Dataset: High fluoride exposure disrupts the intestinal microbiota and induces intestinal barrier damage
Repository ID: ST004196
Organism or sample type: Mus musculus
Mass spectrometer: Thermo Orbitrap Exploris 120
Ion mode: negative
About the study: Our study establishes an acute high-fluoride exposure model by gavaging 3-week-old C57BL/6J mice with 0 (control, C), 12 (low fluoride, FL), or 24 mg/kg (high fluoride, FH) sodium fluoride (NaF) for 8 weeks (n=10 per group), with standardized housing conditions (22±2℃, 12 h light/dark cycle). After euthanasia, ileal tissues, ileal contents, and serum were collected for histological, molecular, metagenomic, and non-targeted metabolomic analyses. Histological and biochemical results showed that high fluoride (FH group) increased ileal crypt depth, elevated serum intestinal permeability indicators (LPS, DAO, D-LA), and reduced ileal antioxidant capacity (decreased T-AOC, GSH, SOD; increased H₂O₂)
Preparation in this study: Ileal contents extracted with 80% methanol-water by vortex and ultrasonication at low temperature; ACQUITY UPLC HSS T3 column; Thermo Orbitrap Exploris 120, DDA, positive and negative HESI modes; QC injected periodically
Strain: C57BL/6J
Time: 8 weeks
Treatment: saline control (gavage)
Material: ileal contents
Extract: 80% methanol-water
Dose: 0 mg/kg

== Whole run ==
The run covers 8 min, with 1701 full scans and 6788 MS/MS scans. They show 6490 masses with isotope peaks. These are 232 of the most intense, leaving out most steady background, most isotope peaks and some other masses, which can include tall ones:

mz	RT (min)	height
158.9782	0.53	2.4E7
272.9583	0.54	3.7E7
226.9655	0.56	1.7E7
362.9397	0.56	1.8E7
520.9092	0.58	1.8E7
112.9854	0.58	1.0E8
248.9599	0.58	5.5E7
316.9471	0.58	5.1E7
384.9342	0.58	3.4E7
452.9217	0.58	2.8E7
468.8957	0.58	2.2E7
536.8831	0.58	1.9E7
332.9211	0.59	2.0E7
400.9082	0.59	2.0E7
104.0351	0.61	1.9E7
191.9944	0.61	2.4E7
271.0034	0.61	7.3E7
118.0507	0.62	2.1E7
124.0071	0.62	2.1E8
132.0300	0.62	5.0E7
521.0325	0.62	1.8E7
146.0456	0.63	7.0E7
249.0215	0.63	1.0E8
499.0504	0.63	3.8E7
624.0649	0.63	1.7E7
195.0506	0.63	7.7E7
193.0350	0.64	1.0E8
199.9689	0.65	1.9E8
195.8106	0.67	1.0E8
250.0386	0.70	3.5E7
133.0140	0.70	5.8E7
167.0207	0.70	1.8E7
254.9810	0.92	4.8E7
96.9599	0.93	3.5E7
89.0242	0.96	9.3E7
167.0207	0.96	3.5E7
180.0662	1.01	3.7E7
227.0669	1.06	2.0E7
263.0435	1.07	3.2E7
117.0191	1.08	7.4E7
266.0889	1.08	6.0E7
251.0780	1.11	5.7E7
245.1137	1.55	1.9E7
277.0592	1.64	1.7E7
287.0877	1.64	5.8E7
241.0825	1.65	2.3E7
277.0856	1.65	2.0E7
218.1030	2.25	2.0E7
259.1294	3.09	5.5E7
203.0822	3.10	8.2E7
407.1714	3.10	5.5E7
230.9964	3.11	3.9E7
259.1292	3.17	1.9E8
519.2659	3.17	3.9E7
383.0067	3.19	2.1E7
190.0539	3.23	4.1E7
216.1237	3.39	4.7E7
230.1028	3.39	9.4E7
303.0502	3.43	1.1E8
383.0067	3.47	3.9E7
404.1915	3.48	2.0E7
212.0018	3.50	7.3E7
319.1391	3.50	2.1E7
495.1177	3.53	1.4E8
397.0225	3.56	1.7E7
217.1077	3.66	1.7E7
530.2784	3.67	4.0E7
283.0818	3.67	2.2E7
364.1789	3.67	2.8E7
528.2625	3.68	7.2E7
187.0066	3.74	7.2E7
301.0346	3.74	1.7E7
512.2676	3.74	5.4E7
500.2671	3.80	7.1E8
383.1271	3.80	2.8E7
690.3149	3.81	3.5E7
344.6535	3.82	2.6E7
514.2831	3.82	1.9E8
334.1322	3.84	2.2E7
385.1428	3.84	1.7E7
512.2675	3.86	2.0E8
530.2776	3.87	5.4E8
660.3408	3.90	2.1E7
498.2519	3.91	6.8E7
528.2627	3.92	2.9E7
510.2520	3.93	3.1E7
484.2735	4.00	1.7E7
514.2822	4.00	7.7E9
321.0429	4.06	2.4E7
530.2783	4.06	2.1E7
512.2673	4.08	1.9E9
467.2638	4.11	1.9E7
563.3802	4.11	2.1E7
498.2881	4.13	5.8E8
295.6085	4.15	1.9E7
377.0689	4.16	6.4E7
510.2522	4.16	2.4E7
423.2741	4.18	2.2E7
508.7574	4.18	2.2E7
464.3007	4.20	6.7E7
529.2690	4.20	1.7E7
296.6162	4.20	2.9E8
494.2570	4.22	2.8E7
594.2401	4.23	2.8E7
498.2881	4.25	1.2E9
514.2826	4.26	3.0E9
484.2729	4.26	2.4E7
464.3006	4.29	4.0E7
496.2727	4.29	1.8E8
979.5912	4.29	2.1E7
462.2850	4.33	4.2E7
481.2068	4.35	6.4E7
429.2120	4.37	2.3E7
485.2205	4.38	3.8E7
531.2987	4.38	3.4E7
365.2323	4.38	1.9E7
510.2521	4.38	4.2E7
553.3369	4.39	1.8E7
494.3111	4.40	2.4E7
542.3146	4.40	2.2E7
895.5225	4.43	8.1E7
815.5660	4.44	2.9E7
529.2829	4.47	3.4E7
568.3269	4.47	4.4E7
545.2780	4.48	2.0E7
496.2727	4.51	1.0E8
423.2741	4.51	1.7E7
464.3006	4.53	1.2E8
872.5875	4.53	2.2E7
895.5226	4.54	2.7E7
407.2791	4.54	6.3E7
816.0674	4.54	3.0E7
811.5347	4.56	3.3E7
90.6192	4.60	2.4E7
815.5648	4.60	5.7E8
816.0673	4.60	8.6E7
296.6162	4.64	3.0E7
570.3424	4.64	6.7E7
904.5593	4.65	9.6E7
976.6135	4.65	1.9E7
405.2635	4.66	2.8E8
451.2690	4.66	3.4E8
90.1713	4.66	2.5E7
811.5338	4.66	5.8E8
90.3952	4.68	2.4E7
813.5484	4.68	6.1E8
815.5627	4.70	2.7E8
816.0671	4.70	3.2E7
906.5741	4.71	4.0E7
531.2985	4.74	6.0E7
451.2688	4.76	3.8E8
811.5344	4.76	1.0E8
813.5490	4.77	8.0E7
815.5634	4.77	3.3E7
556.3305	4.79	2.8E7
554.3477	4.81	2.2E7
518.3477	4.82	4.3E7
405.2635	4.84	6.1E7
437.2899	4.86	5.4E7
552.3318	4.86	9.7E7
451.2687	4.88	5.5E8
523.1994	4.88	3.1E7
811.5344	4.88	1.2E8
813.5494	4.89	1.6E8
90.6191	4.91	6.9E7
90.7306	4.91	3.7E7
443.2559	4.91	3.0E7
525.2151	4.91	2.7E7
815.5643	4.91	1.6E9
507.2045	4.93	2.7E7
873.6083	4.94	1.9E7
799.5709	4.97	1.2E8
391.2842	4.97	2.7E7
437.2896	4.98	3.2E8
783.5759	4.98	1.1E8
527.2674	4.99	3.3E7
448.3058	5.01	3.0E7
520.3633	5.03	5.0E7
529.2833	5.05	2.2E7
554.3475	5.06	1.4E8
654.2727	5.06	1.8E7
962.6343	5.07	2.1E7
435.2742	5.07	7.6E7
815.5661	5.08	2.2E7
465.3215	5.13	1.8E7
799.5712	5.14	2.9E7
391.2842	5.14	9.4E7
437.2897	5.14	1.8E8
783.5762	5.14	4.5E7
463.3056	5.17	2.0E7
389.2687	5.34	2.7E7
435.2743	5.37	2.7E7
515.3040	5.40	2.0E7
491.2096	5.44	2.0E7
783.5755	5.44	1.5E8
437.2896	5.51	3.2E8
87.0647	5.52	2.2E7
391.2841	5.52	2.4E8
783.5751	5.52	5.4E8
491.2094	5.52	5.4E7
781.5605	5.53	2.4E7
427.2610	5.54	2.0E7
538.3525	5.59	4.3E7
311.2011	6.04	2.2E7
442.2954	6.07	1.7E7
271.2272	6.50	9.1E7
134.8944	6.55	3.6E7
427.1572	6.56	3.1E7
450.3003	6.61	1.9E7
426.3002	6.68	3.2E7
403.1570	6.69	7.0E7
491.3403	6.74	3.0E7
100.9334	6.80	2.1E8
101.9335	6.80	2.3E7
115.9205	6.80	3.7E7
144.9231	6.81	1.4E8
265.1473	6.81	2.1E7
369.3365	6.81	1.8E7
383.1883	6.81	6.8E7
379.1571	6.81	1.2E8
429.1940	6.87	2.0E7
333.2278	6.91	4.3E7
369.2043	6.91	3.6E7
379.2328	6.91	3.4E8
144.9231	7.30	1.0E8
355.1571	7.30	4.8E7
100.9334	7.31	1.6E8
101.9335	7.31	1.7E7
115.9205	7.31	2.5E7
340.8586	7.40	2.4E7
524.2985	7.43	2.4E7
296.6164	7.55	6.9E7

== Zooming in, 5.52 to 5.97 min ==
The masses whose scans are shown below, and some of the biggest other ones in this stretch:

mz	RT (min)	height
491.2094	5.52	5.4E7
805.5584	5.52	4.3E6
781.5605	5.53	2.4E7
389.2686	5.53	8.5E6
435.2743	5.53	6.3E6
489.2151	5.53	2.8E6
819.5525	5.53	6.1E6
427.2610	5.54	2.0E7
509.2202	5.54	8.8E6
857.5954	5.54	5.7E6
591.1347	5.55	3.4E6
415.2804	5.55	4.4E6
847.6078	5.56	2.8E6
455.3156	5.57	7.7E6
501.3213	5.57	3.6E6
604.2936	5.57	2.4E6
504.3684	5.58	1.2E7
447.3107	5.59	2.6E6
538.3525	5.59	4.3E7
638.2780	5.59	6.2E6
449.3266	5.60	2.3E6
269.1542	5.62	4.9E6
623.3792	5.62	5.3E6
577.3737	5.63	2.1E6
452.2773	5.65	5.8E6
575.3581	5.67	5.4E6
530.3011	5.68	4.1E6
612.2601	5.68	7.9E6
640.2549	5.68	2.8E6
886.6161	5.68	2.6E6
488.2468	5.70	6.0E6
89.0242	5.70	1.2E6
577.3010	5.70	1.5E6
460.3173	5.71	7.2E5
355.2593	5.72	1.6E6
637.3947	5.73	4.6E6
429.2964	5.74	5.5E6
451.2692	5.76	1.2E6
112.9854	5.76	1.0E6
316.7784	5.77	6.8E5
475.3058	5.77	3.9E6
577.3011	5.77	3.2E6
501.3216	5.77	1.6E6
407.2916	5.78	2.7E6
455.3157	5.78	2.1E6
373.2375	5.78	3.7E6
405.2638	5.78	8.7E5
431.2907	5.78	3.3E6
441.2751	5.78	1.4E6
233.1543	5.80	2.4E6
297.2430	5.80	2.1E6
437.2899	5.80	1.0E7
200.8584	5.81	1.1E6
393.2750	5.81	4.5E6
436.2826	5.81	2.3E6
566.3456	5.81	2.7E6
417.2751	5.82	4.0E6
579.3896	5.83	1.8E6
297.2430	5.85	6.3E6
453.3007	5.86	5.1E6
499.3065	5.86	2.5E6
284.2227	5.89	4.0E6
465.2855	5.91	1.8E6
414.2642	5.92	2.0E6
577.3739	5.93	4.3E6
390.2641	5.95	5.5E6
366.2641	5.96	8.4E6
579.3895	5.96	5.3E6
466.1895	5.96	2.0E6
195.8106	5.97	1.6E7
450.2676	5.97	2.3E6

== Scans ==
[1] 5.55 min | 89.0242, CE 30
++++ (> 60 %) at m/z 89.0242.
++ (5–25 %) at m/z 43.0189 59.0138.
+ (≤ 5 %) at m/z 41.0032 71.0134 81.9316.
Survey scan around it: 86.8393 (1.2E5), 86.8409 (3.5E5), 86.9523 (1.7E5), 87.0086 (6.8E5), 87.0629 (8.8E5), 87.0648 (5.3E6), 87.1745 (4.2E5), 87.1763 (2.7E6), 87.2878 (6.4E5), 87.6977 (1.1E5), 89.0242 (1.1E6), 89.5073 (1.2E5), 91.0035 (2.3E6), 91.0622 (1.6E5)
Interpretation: Ion formula C3H5O3-; adduct and structure open.
Assigned peaks: 41.0032 C2HO- (CH4O2 lost) | 43.0189 C2H3O- (CH2O2 lost) | 59.0138 C2H3O2- (CH2O lost) | 71.0134 C3H3O2- (H2O lost) | 89.0242 C3H5O3- precursor

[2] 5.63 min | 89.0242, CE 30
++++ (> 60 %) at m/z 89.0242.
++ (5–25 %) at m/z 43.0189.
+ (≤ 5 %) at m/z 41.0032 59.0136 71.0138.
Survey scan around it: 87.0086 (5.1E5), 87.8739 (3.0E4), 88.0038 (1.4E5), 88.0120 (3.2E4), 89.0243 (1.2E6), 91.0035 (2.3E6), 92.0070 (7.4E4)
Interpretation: Ion formula C3H5O3-; adduct and structure open.
Assigned peaks: 41.0032 C2HO- (CH4O2 lost) | 43.0189 C2H3O- (CH2O2 lost) | 59.0136 C2H3O2- (CH2O lost) | 71.0138 C3H3O2- (H2O lost) | 89.0242 C3H5O3- precursor

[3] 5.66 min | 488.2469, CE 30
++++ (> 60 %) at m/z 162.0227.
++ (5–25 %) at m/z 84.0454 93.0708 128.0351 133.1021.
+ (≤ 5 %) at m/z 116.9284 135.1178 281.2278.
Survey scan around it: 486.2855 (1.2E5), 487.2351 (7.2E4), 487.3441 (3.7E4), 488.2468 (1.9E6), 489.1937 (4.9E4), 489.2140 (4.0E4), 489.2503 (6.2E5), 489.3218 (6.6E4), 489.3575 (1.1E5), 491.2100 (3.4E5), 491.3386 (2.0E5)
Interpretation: Likely formula C27H39NO5S ([M-H]-, ion C27H38NO5S-).
Possible structures for C27H39NO5S [M-H]- (probability): 0.15 CCC=CCC=CCC=CCC=CCC=CCC=CC(CC(=O)O)SCC(NC(C)=O)C(=O)O (in silico) | 0.03 CCC=CCC=CCC=CCC=CCC=CC=CC(CCC(=O)O)SCC(NC(C)=O)C(=O)O (in silico) | 0.82 not listed
Assigned peaks: 84.0454 C4H6NO- | 93.0708 C7H9- | 128.0351 C5H6NO3- | 133.1021 C10H13- | 162.0227 C5H8NO3S-

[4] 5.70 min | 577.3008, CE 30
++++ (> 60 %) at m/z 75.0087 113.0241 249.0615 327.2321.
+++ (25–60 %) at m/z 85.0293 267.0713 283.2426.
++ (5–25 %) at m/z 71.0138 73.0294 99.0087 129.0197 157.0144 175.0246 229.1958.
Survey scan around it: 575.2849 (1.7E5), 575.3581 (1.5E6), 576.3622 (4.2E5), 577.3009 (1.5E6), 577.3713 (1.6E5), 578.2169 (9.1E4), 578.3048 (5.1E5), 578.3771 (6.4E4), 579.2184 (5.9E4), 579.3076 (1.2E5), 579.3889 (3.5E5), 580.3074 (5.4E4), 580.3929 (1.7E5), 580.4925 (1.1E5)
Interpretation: Ion formula C31H45O10-; adduct and structure open.
Assigned peaks: 71.0138 C3H3O2- | 73.0294 C3H5O2- | 75.0087 C2H3O3- | 85.0293 C4H5O2- | 99.0087 C4H3O3- | 113.0241 C5H5O3- | 129.0197 C5H5O4- | 157.0144 C6H5O5- | 175.0246 C6H7O6- | 229.1958 C17H25- | 249.0615 C9H13O8- | 267.0713 C9H15O9- | 283.2426 C21H31- | 327.2321 C22H31O2-

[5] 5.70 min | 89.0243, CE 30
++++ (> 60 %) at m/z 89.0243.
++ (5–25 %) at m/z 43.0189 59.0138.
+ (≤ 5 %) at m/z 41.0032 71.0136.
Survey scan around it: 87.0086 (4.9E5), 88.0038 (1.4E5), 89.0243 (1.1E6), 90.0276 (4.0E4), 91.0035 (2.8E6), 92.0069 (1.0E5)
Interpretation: Ion formula C3H5O3-; adduct and structure open.
Assigned peaks: 41.0032 C2HO- (CH4O2 lost) | 43.0189 C2H3O- (CH2O2 lost) | 59.0138 C2H3O2- (CH2O lost) | 71.0136 C3H3O2- (H2O lost) | 89.0243 C3H5O3- precursor

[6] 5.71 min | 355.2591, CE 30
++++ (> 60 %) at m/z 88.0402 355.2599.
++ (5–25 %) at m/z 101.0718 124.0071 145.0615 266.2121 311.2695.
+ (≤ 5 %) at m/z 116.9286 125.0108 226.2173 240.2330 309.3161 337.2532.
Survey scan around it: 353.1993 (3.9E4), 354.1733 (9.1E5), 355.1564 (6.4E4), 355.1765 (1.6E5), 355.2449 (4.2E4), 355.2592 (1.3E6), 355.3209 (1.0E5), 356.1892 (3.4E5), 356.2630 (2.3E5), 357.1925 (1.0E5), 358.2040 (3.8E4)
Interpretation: Ion formula C19H35N2O4-; adduct and structure open. Class: Carboxylic acids and derivatives.
Assigned peaks: 88.0402 C3H6NO2- | 101.0718 C4H9N2O- | 145.0615 C5H9N2O3- | 266.2121 C16H28NO2- (C3H7NO2 lost) | 311.2695 C18H35N2O2- (CO2 lost) | 355.2599 C19H35N2O4- precursor

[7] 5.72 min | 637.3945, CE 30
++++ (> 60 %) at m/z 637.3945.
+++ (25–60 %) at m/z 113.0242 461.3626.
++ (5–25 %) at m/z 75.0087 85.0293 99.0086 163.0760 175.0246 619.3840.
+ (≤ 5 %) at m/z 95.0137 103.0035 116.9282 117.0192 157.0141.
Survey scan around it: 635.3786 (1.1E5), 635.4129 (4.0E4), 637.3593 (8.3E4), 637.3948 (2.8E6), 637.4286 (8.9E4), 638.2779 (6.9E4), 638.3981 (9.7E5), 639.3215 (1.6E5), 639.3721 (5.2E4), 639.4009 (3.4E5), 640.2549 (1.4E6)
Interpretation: Ion formula C35H57O10-; adduct and structure open.
Assigned peaks: 75.0087 C2H3O3- | 85.0293 C4H5O2- | 95.0137 C5H3O2- | 99.0086 C4H3O3- | 103.0035 C3H3O4- | 113.0242 C5H5O3- | 117.0192 C4H5O4- | 157.0141 C6H5O5- | 163.0760 C10H11O2- | 175.0246 C6H7O6- | 461.3626 C29H49O4- | 619.3840 C35H55O9- (H2O lost) | 637.3945 C35H57O10- precursor

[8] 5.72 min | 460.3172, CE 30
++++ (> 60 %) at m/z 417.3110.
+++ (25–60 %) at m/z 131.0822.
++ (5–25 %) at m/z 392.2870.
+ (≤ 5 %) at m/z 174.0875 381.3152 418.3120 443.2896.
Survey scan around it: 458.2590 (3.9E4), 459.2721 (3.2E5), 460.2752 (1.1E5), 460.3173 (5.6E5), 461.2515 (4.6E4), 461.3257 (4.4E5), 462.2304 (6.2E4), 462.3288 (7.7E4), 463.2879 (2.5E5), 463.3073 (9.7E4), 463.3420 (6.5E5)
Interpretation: Likely formula C26H43N3O4 ([M-H]-, ion C26H42N3O4-). Class: Carboxylic acids and derivatives.
Assigned peaks: 131.0822 C5H11N2O2- | 417.3110 C25H41N2O3- (HNCO lost)

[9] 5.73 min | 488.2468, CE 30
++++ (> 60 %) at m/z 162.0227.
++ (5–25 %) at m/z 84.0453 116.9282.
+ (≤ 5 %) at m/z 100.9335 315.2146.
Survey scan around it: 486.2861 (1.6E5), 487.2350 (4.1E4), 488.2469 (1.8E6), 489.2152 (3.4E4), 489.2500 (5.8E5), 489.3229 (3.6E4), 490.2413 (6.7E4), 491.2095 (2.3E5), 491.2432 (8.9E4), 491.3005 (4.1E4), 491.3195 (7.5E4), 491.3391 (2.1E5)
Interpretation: Likely formula C27H39NO5S ([M-H]-, ion C27H38NO5S-).
Possible structures for C27H39NO5S [M-H]- (probability): 0.15 CCC=CCC=CCC=CCC=CCC=CCC=CC(CC(=O)O)SCC(NC(C)=O)C(=O)O (in silico) | 0.03 CCC=CCC=CCC=CCC=CCC=CC=CC(CCC(=O)O)SCC(NC(C)=O)C(=O)O (in silico) | 0.82 not listed
Assigned peaks: 84.0453 C4H6NO- | 162.0227 C5H8NO3S-

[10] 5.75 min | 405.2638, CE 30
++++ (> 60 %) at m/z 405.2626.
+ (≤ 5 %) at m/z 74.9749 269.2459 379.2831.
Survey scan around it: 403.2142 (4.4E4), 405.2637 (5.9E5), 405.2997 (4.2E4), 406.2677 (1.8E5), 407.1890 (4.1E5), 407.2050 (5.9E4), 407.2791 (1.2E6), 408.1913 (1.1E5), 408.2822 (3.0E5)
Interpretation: Ion formula C24H37O5-; adduct and structure open. A better scan would help confirm this.

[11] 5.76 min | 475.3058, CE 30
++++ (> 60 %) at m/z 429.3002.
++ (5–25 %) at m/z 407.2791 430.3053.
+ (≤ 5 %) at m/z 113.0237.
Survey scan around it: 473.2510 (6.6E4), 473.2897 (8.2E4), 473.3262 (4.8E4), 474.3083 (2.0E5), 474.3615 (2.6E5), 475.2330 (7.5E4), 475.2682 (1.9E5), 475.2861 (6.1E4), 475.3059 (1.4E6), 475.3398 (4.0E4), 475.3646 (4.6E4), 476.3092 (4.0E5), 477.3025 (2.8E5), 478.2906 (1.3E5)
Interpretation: Ion formula C28H43O6-; adduct and structure open.
Assigned peaks: 407.2791 C24H39O5- (C4H4O lost) | 429.3002 C27H41O4- (CH2O2 lost)

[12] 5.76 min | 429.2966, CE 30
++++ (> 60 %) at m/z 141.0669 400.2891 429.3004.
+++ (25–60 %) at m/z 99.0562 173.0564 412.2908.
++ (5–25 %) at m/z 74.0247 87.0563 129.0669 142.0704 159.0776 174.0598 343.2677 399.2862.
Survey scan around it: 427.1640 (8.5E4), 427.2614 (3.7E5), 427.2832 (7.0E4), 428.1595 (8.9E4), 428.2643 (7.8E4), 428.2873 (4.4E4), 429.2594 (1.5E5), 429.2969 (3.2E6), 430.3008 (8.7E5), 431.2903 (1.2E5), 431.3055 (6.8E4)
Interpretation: Precursor loses CH2O to 399.2862.

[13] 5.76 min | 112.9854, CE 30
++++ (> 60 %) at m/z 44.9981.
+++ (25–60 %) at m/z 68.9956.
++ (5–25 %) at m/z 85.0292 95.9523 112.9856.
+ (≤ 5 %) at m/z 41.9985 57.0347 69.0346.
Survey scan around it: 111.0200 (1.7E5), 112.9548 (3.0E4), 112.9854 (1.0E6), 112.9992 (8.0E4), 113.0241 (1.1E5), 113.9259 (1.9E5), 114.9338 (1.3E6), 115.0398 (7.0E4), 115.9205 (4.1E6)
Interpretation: Ion formula C2F3O2-; adduct and structure open. Much of the strong signal is not assigned to this ion.

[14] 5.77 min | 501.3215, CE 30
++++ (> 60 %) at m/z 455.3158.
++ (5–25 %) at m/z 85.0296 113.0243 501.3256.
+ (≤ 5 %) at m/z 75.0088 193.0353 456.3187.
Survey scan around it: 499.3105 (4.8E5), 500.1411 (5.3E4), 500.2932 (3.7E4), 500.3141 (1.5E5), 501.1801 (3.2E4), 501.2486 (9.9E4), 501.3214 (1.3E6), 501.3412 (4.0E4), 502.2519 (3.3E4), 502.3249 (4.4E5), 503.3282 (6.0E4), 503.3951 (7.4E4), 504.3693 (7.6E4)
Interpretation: Ion formula C30H45O6-; adduct and structure open.
Assigned peaks: 75.0088 C2H3O3- | 85.0296 C4H5O2- | 113.0243 C5H5O3- | 455.3158 C29H43O4- (CH2O2 lost) | 501.3256 C30H45O6- precursor

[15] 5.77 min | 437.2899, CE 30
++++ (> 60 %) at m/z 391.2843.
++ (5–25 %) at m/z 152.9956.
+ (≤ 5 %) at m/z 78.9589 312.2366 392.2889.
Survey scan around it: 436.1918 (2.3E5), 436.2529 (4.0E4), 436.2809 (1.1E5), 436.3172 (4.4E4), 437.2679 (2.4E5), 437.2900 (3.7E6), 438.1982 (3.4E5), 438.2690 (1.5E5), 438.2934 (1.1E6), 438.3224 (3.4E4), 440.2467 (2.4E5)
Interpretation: Ion formula C25H41O6-; adduct and structure open. Class: Steroids and steroid derivatives.
Assigned peaks: 391.2843 C24H39O4- (CH2O2 lost)

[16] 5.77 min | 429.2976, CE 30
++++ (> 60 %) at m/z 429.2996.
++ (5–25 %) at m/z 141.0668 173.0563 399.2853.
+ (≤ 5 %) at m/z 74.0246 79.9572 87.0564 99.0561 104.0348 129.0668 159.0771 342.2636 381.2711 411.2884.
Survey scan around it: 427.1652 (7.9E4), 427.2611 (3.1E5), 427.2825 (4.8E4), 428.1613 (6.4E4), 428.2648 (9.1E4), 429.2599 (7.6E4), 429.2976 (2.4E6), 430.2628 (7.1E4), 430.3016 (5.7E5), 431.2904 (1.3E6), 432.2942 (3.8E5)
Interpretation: Not annotated.

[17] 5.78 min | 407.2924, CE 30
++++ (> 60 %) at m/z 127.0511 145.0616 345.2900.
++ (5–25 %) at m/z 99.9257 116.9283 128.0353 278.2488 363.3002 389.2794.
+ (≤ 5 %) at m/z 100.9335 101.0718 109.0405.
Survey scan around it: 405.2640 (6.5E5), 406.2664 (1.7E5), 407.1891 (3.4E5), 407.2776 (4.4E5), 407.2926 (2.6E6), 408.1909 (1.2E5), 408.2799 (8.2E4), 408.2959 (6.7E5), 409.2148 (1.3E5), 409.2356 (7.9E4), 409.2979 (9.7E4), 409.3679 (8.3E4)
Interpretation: No confident match or formula.

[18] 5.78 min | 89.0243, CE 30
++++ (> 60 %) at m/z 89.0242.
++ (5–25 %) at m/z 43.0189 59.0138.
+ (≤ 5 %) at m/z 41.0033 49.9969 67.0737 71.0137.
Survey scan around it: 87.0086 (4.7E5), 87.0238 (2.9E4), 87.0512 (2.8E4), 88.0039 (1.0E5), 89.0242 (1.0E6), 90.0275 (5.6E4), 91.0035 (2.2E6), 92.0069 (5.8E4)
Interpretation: Ion formula C3H5O3-; adduct and structure open.
Assigned peaks: 41.0033 C2HO- (CH4O2 lost) | 43.0189 C2H3O- (CH2O2 lost) | 59.0138 C2H3O2- (CH2O lost) | 71.0137 C3H3O2- (H2O lost) | 89.0242 C3H5O3- precursor

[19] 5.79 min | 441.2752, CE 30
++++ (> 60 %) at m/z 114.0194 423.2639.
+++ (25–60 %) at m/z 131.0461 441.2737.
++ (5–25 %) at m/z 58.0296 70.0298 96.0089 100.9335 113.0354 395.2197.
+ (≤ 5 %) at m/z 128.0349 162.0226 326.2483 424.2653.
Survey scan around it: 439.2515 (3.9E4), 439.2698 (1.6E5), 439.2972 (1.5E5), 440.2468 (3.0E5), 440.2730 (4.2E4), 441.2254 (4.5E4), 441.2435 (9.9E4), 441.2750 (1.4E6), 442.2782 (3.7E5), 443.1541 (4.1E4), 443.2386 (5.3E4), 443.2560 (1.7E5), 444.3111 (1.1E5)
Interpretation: Likely formula C26H38N2O4 ([M-H]-, ion C26H37N2O4-). Class: Carboxylic acids and derivatives.
Assigned peaks: 58.0296 C2H4NO- | 70.0298 C3H4NO- | 96.0089 C4H2NO2- | 113.0354 C4H5N2O2- | 114.0194 C4H4NO3- | 128.0349 C5H6NO3- | 131.0461 C4H7N2O3- | 423.2639 C26H35N2O3- (H2O lost) | 441.2737 C26H37N2O4- precursor

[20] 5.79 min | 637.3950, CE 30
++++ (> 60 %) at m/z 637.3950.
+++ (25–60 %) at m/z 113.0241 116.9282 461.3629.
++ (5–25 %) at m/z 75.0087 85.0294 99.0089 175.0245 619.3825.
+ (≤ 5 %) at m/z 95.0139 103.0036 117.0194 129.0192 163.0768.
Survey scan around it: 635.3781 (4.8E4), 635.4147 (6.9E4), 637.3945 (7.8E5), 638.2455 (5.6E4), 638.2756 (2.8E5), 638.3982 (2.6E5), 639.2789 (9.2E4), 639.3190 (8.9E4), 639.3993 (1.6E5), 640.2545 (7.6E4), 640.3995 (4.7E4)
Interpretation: Ion formula C35H57O10-; adduct and structure open.
Assigned peaks: 75.0087 C2H3O3- | 85.0294 C4H5O2- | 95.0139 C5H3O2- | 99.0089 C4H3O3- | 103.0036 C3H3O4- | 113.0241 C5H5O3- | 117.0194 C4H5O4- | 129.0192 C5H5O4- | 163.0768 C10H11O2- | 175.0245 C6H7O6- | 461.3629 C29H49O4- | 619.3825 C35H55O9- (H2O lost) | 637.3950 C35H57O10- precursor

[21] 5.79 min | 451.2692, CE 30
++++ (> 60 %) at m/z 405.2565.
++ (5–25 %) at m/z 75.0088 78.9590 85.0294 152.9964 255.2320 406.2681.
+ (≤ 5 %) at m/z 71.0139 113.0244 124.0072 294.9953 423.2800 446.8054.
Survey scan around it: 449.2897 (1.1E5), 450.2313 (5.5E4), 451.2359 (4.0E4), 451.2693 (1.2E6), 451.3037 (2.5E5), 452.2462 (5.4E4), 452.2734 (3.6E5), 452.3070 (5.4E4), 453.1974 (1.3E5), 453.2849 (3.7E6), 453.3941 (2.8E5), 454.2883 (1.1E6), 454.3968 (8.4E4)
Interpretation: Ion formula C25H39O7-; adduct and structure open. Another ion of the same compound would help confirm this. Much of the strong signal is not assigned to this ion.

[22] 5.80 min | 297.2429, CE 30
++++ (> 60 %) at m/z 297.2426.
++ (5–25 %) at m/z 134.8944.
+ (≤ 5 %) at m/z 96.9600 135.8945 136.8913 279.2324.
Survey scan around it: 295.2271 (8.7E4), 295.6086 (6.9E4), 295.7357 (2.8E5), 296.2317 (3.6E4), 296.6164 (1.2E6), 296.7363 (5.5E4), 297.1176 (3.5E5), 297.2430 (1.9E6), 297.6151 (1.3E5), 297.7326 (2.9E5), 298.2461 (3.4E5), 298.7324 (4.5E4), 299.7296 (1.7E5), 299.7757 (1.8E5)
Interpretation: Likely formula C18H34O3 ([M-H]-, ion C18H33O3-). The spectrum may be mixed.

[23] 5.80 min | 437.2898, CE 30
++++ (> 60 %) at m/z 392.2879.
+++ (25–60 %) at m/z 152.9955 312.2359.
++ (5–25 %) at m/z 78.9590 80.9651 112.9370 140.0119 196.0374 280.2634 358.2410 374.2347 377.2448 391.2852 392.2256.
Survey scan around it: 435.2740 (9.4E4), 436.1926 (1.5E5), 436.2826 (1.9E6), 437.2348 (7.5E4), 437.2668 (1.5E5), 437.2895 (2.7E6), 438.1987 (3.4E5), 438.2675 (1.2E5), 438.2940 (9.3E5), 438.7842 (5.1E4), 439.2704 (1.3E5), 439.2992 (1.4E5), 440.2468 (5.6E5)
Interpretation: Ion formula probably C25H41O6-. Much of the strong signal is not assigned to this ion.

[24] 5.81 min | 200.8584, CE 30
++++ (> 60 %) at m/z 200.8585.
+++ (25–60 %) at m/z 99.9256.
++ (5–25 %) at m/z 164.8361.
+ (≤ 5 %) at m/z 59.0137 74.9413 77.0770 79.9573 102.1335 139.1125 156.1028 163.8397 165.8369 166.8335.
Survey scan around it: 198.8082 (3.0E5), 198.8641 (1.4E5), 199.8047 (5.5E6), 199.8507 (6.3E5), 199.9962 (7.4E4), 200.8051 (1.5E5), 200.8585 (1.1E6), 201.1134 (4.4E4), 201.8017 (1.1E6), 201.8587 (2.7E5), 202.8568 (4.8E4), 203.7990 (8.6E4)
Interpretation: Reads as inorganic or metal-containing ion.

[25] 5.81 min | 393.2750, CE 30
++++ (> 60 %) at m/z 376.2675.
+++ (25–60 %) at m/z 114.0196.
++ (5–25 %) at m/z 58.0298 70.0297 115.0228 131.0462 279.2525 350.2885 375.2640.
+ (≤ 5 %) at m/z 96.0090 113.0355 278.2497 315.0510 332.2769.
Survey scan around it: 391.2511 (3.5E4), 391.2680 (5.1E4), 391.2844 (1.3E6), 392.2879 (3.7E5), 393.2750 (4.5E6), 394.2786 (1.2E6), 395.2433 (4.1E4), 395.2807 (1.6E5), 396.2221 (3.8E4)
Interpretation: Likely formula C22H38N2O4 ([M-H]-, ion C22H37N2O4-). Much of the strong signal is not assigned to this ion.

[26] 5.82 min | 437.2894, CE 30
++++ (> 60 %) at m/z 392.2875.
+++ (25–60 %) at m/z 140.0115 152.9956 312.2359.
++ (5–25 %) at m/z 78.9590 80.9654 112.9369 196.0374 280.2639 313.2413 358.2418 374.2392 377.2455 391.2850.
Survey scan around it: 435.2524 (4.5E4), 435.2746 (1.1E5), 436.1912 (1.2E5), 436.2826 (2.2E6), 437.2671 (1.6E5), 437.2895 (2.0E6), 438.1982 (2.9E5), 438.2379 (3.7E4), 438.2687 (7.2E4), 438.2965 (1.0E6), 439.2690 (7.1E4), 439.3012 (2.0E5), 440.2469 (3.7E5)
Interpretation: Ion formula probably C25H41O6-. Much of the strong signal is not assigned to this ion.

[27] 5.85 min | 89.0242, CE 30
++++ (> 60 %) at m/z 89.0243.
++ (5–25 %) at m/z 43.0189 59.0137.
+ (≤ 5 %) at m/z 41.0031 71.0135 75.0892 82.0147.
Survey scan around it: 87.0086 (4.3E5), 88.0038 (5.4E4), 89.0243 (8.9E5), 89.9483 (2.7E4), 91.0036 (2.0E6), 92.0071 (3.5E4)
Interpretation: Ion formula C3H5O3-; adduct and structure open.
Assigned peaks: 41.0031 C2HO- (CH4O2 lost) | 43.0189 C2H3O- (CH2O2 lost) | 59.0137 C2H3O2- (CH2O lost) | 71.0135 C3H3O2- (H2O lost) | 89.0243 C3H5O3- precursor

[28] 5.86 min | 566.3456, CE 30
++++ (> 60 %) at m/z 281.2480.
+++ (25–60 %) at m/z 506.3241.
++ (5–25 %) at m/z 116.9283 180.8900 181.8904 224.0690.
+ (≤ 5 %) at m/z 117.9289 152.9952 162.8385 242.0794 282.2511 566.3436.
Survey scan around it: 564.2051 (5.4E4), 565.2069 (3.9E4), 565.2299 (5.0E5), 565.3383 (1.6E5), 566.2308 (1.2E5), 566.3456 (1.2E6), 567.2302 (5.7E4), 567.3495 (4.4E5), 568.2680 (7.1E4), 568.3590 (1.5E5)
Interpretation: Lipid: LPC 18:1 (C26H52NO7P, [M+HCOO]-).
Assigned peaks: 224.0690 C7H15NO5P- | 281.2480 C18H33O2- | 506.3241 C25H49NO7P- (C2H4O2 lost) | 566.3436 C27H53NO9P- precursor

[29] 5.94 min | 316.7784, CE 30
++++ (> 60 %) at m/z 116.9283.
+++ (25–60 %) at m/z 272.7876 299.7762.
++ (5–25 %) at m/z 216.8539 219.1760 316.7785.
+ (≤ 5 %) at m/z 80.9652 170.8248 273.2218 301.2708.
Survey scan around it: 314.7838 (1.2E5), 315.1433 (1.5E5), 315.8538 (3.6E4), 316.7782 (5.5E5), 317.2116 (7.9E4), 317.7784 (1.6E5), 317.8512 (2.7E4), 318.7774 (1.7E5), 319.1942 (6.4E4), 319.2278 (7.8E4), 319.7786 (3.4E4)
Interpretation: Reads as inorganic or metal-containing ion.

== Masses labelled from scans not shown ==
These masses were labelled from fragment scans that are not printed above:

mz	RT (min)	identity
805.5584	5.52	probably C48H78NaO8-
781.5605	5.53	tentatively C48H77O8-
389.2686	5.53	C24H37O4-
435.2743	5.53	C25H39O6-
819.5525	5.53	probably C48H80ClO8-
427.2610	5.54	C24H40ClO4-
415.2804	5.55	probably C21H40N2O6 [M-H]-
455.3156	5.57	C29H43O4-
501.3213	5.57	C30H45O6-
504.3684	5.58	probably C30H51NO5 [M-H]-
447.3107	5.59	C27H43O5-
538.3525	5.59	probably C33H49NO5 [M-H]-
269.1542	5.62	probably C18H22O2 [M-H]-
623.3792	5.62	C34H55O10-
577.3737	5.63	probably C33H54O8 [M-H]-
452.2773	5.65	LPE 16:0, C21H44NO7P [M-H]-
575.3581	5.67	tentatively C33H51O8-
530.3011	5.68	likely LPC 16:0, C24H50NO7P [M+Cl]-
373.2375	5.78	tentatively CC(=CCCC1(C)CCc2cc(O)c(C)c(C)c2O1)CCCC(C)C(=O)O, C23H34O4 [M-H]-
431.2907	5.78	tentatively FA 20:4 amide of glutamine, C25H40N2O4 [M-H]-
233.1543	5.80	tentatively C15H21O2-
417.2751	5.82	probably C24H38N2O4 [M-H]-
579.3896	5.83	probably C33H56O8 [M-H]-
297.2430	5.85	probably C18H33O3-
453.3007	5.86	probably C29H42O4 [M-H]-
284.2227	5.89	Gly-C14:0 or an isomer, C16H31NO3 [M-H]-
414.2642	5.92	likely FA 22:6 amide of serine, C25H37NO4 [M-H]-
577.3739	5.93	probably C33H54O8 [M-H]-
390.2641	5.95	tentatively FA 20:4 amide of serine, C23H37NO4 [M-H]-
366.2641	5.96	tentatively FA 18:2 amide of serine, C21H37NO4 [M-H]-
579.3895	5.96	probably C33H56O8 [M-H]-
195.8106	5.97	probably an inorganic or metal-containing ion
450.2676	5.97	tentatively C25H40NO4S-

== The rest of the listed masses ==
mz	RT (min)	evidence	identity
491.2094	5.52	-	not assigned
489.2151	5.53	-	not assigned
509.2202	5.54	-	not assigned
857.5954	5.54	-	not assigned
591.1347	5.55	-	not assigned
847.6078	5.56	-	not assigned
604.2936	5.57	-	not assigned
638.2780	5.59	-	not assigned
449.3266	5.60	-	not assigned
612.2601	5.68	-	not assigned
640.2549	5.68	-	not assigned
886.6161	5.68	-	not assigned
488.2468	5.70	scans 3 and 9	probably C27H39NO5S [M-H]-
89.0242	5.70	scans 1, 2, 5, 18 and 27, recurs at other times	C3H5O3- (perhaps background, or a peak's tail)
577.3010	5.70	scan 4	C31H45O10-
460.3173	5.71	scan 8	probably C26H43N3O4 [M-H]-
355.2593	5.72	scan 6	C19H35N2O4-
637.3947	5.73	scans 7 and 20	C35H57O10-
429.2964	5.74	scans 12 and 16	not assigned
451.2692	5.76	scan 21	probably C25H39O7- (the spectrum may be mixed)
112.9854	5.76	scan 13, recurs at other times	probably C2F3O2- (the spectrum may be mixed) (perhaps background, or a peak's tail)
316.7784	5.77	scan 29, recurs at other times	probably an inorganic or metal-containing ion (perhaps background, or a peak's tail)
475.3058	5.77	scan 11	C28H43O6-
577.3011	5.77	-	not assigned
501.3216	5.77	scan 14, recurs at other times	C30H45O6- (perhaps background, or a peak's tail)
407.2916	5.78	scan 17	not assigned
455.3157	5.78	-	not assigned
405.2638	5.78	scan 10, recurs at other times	probably C24H37O5- (perhaps background, or a peak's tail)
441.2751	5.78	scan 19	probably C26H38N2O4 [M-H]-
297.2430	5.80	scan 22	probably C18H34O3 [M-H]- (the spectrum may be mixed)
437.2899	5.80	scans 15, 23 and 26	C25H41O6-
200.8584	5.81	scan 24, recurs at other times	probably an inorganic or metal-containing ion (perhaps background, or a peak's tail)
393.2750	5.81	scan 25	probably C22H38N2O4 [M-H]- (the spectrum may be mixed)
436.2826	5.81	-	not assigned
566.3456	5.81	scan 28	LPC 18:1, C26H52NO7P [M+HCOO]-
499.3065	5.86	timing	probably [M+HCOO]- of the molecule that gives 453.3007 (C29H42O4)
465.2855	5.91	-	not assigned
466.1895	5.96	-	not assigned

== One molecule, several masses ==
- At 5.86 min, 2 masses probably come from one molecule, C29H42O4: 453.3007 [M-H]- and 499.3065 [M+HCOO]-.